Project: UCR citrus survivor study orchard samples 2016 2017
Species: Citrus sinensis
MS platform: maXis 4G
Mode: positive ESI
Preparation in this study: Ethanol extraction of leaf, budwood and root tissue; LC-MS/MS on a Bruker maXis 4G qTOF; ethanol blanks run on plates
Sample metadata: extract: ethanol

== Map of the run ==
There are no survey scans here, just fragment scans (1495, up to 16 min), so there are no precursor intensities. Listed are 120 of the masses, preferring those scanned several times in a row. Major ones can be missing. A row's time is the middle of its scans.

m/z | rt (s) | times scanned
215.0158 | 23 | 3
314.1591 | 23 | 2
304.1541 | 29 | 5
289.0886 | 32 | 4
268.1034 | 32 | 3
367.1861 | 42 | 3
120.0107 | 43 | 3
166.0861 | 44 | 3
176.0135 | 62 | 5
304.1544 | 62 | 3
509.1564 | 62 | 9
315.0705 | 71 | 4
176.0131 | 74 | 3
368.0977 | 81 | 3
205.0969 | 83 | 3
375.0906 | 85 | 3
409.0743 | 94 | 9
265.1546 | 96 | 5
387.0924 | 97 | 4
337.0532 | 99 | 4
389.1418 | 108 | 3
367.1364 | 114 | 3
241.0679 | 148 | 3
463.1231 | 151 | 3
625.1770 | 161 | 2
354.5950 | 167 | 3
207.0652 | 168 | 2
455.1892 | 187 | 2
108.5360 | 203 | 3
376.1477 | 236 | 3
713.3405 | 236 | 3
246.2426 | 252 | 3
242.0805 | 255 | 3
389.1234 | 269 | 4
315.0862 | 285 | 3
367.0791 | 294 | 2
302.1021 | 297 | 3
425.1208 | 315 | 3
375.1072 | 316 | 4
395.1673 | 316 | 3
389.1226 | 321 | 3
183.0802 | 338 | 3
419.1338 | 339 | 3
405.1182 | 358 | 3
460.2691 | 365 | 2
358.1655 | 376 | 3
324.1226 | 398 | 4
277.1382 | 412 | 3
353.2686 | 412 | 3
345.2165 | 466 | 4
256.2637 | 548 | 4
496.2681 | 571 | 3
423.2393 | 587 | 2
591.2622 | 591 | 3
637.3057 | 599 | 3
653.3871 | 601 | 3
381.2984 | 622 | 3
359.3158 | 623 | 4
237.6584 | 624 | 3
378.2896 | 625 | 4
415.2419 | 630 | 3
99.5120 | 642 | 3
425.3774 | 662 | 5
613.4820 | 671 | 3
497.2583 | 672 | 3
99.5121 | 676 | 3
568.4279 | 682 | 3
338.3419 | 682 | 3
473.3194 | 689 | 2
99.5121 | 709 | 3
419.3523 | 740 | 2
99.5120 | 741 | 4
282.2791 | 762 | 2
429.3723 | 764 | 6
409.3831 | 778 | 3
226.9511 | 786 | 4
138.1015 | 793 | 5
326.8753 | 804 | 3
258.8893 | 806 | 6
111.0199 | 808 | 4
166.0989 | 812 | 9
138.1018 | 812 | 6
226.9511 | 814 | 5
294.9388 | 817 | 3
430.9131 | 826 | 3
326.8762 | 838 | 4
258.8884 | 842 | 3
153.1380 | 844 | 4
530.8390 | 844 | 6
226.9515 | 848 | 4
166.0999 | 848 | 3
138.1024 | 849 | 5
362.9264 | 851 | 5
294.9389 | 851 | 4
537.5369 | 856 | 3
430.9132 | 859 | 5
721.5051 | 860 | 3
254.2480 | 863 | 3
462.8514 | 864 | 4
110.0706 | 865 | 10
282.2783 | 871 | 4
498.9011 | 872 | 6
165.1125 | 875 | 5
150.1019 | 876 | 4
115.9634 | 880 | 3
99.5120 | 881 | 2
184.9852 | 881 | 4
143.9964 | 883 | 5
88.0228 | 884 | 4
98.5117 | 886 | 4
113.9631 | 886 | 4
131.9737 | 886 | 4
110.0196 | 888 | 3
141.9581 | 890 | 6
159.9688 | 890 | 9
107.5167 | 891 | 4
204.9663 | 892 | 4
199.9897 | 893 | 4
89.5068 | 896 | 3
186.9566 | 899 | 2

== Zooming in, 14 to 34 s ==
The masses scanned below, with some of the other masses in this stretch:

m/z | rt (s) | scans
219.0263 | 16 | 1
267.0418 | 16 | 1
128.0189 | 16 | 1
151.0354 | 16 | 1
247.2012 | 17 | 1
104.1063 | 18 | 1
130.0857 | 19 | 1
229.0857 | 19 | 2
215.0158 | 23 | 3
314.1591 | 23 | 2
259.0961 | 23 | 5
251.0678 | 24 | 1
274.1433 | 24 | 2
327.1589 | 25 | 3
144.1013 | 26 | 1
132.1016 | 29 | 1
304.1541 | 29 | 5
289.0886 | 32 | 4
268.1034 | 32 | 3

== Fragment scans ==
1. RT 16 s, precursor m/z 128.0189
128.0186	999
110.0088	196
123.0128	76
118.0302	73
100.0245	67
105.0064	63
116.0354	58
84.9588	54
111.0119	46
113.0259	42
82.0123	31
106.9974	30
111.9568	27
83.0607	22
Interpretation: Precursor loses H2O to 110.0088, CO to 100.0245, CH2O2 to 82.0123.

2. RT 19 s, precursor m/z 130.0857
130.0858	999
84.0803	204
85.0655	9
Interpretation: Ion C6H12NO2+, likely [M+H]+ of C6H11NO2; structure open. Estimated probability 0.89.
Peaks:
- 130.0858 precursor
- 85.0655 C5H9O+ (CH3NO lost)
- 84.0803 C5H10N+ (CH2O2 lost)

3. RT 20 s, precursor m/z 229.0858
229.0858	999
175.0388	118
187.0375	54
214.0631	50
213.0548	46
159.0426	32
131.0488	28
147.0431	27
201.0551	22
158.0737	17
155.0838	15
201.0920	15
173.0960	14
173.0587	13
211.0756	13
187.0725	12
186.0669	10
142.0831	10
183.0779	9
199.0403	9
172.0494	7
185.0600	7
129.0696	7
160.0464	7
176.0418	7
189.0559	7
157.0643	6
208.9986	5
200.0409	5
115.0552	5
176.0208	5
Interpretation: The ion is C14H13O3+. Estimated probability 1.00.
Peaks:
- 229.0858 precursor
- 213.0548 C13H9O3+ (CH4 lost)
- 211.0756 C14H11O2+ (H2O lost)
- 201.0920 C13H13O2+ (CO lost)
- 201.0551 C12H9O3+ (C2H4 lost)
- 199.0403 C12H7O3+ (C2H6 lost)
- 189.0559 C11H9O3+ (C3H4 lost)
- 187.0375 C11H7O3+ (C3H6 lost)
- 185.0600 C12H9O2+ (C2H4O lost)
- 175.0388 C10H7O3+ (C4H6 lost)
- 173.0960 C12H13O+ (C2O2 lost)
- 173.0587 C11H9O2+ (C3H4O lost)
- 159.0426 C10H7O2+ (C4H6O lost)
- 157.0643 C11H9O+ (C3H4O2 lost)
- 155.0838 C12H11+ (C2H2O3 lost)
- 147.0431 C9H7O2+ (C5H6O lost)
- 131.0488 C9H7O+ (C5H6O2 lost)
- 129.0696 C10H9+
- 115.0552 C9H7+

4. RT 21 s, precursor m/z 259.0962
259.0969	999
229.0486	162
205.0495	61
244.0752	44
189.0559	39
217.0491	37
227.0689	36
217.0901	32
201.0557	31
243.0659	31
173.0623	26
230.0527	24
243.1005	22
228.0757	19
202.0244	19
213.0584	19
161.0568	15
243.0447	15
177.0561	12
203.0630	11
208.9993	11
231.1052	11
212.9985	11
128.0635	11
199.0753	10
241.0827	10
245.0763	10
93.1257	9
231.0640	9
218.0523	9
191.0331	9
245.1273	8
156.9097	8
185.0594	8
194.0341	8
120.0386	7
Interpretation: Ion C15H15O4+, likely [M+H]+ of C15H14O4; structure open. Estimated probability 0.88.
Peaks:
- 259.0969 precursor
- 243.0659 C14H11O4+ (CH4 lost)
- 231.0640 C13H11O4+ (C2H4 lost)
- 229.0486 C13H9O4+ (C2H6 lost)
- 227.0689 C14H11O3+ (CH4O lost)
- 217.0491 C12H9O4+ (C3H6 lost)
- 205.0495 C11H9O4+ (C4H6 lost)
- 201.0557 C12H9O3+ (C3H6O lost)
- 199.0753 C13H11O2+ (C2H4O2 lost)
- 191.0331 C10H7O4+ (C5H8 lost)
- 189.0559 C11H9O3+ (C4H6O lost)
- 185.0594 C12H9O2+ (C3H6O2 lost)
Chance of each structure for C15H14O4 [M+H]+:
- Xanthoxyletin, COc1c2c(cc3oc(=O)ccc13)OC(C)(C)C=C2, p=0.24
- 5-Methoxyseselin, COc1cc2c(c3oc(=O)ccc13)C=CC(C)(C)O2, p=0.07
- other, p=0.69

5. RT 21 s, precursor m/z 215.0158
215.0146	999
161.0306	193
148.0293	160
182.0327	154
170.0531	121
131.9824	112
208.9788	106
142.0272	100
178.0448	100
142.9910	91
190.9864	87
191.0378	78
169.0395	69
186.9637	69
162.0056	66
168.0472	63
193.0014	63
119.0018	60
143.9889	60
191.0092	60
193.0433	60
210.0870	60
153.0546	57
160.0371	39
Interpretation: The ion is C6H8NaO7+. Another ion of the same compound would help confirm this.

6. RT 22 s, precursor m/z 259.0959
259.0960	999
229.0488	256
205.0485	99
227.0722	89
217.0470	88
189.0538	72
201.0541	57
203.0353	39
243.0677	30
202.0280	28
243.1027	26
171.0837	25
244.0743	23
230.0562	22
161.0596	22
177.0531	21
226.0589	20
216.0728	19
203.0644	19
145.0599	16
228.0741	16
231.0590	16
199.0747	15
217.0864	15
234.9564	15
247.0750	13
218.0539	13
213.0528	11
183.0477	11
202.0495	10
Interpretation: Ion C15H15O4+, likely [M+H]+ of C15H14O4; structure open. Estimated probability 0.89.
Peaks:
- 259.0960 precursor
- 229.0488 C13H9O4+ (C2H6 lost)
- 217.0864 C13H13O3+ (C2H2O lost)
- 213.0528 C13H9O3+ (C2H6O lost)
- 205.0485 C11H9O4+ (C4H6 lost)
- 203.0353 C11H7O4+ (C4H8 lost)
- 201.0541 C12H9O3+ (C3H6O lost)
- 199.0747 C13H11O2+ (C2H4O2 lost)
- 189.0538 C11H9O3+ (C4H6O lost)
- 177.0531 C10H9O3+ (C5H6O lost)
- 161.0596 C10H9O2+ (C5H6O2 lost)
Chance of each structure for C15H14O4 [M+H]+:
- Xanthoxyletin, COc1c2c(cc3oc(=O)ccc13)OC(C)(C)C=C2, p=0.24
- 5-Methoxyseselin, COc1cc2c(c3oc(=O)ccc13)C=CC(C)(C)O2, p=0.07
- other, p=0.69

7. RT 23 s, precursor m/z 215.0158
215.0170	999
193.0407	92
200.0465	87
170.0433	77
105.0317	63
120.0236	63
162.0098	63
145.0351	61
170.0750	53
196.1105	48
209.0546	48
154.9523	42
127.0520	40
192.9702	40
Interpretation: The ion is C6H8NaO7+. Another ion of the same compound would help confirm this.

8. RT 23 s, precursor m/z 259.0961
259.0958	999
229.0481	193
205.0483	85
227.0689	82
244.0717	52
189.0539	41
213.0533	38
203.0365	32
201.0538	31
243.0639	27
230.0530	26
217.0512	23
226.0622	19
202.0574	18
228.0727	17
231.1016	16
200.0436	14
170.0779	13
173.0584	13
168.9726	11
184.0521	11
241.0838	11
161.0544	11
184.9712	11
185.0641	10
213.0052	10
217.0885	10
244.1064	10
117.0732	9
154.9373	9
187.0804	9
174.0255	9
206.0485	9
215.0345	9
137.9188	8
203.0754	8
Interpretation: The ion is C15H15O4+. Estimated probability 1.00.
Peaks:
- 259.0958 precursor
- 243.0639 C14H11O4+ (CH4 lost)
- 241.0838 C15H13O3+ (H2O lost)
- 231.1016 C14H15O3+ (CO lost)
- 229.0481 C13H9O4+ (C2H6 lost)
- 227.0689 C14H11O3+ (CH4O lost)
- 215.0345 C12H7O4+ (C3H8 lost)
- 213.0533 C13H9O3+ (C2H6O lost)
- 205.0483 C11H9O4+ (C4H6 lost)
- 201.0538 C12H9O3+ (C3H6O lost)
- 189.0539 C11H9O3+ (C4H6O lost)
- 173.0584 C11H9O2+ (C4H6O2 lost)

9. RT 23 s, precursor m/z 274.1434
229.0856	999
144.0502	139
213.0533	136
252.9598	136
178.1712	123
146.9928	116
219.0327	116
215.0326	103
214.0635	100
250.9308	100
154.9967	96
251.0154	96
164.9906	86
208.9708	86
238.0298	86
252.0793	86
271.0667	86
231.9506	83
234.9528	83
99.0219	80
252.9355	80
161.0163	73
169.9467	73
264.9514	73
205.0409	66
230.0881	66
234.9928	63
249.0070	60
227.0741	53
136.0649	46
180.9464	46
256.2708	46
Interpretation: Tentative composition C16H20NO3+. Estimated probability 0.63.
Peaks:
- 229.0856 C14H13O3+ (C2H7N lost)

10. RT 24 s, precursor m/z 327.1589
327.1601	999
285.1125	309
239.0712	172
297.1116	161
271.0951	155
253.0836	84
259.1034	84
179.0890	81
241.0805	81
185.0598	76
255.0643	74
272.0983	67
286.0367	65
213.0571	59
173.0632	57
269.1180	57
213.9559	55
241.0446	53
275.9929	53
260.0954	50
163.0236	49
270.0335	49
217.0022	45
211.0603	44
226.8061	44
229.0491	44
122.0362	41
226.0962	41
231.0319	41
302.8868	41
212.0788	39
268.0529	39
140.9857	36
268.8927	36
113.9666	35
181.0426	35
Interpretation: The ion is C20H23O4+.

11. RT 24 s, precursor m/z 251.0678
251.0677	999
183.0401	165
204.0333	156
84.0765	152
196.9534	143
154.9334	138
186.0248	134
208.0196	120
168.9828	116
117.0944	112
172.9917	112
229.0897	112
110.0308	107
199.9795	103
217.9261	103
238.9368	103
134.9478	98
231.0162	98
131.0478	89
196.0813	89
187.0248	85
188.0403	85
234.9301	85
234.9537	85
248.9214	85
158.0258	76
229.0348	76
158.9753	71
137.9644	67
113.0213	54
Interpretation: The ion is C14H12NaO3+. Another ion of the same compound would help confirm this. Some main peaks are unassigned, so the spectrum may be mixed.

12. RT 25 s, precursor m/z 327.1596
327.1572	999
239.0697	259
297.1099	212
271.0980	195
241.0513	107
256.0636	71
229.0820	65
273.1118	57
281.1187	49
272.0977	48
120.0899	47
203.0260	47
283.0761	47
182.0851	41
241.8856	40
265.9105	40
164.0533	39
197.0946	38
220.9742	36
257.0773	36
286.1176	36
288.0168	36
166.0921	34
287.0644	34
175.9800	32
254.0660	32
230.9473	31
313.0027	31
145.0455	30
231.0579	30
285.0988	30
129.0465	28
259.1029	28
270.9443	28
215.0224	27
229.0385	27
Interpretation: Tentative composition C20H23O4+.

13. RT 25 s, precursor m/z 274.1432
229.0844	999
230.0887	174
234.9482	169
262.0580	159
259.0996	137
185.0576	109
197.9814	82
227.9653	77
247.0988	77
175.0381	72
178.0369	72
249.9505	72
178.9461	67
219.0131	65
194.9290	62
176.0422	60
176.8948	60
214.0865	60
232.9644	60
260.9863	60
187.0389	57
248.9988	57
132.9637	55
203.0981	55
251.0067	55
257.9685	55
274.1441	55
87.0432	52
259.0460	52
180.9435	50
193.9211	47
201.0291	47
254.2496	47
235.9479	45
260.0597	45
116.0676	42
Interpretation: Tentative composition C16H20NO3+. Estimated probability 0.63.
Peaks:
- 274.1441 precursor
- 229.0844 C14H13O3+ (C2H7N lost)
- 214.0865 C13H12NO2+ (C3H8O lost)
- 187.0389 C11H7O3+ (C5H13N lost)
- 175.0381 C10H7O3+ (C6H13N lost)
- 87.0432 C4H7O2+

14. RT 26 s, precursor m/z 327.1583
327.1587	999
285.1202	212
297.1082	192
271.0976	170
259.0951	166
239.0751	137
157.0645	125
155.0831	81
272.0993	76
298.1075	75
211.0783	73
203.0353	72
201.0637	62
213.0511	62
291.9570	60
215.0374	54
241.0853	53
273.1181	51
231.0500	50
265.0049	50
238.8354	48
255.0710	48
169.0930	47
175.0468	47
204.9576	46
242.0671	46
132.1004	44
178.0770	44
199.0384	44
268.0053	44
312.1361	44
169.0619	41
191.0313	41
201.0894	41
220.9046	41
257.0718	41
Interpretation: Tentative composition C20H23O4+.

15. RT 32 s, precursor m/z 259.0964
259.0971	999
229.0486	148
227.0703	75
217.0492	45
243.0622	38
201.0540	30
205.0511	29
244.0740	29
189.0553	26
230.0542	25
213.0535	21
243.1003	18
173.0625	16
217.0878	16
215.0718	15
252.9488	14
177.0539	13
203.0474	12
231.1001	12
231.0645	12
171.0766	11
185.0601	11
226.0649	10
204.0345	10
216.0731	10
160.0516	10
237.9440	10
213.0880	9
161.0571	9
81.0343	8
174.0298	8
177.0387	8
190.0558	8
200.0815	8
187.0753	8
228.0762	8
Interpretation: The ion is C15H15O4+. Estimated probability 1.00.
Peaks:
- 259.0971 precursor
- 231.1001 C14H15O3+ (CO lost)
- 231.0645 C13H11O4+ (C2H4 lost)
- 229.0486 C13H9O4+ (C2H6 lost)
- 227.0703 C14H11O3+ (CH4O lost)
- 217.0492 C12H9O4+ (C3H6 lost)
- 215.0718 C13H11O3+ (C2H4O lost)
- 213.0535 C13H9O3+ (C2H6O lost)
- 205.0511 C11H9O4+ (C4H6 lost)
- 201.0540 C12H9O3+ (C3H6O lost)
- 189.0553 C11H9O3+ (C4H6O lost)
- 187.0753 C12H11O2+ (C3H4O2 lost)
- 185.0601 C12H9O2+ (C3H6O2 lost)
- 177.0539 C10H9O3+ (C5H6O lost)
- 81.0343 C5H5O+

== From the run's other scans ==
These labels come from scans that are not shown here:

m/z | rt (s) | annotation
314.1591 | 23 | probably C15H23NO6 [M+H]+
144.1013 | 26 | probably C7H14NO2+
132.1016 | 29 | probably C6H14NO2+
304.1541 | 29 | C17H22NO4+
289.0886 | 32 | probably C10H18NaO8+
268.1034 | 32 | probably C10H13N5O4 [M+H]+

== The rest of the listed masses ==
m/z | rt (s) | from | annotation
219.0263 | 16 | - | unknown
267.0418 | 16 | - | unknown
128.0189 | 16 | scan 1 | unknown
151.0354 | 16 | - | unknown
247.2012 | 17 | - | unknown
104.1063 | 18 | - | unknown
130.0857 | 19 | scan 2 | probably C6H11NO2 [M+H]+
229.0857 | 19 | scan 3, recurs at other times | C14H13O3+ (perhaps background, or a peak's tail)
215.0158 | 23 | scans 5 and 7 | probably C6H8NaO7+
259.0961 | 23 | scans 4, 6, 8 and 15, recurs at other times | probably C15H14O4 [M+H]+ (perhaps background, or a peak's tail)
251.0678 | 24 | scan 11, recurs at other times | probably C14H12NaO3+ (the spectrum may be mixed) (perhaps background, or a peak's tail)
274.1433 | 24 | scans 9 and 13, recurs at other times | tentatively C16H20NO3+ (perhaps background, or a peak's tail)
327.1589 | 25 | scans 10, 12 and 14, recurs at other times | probably C20H23O4+ (perhaps background, or a peak's tail)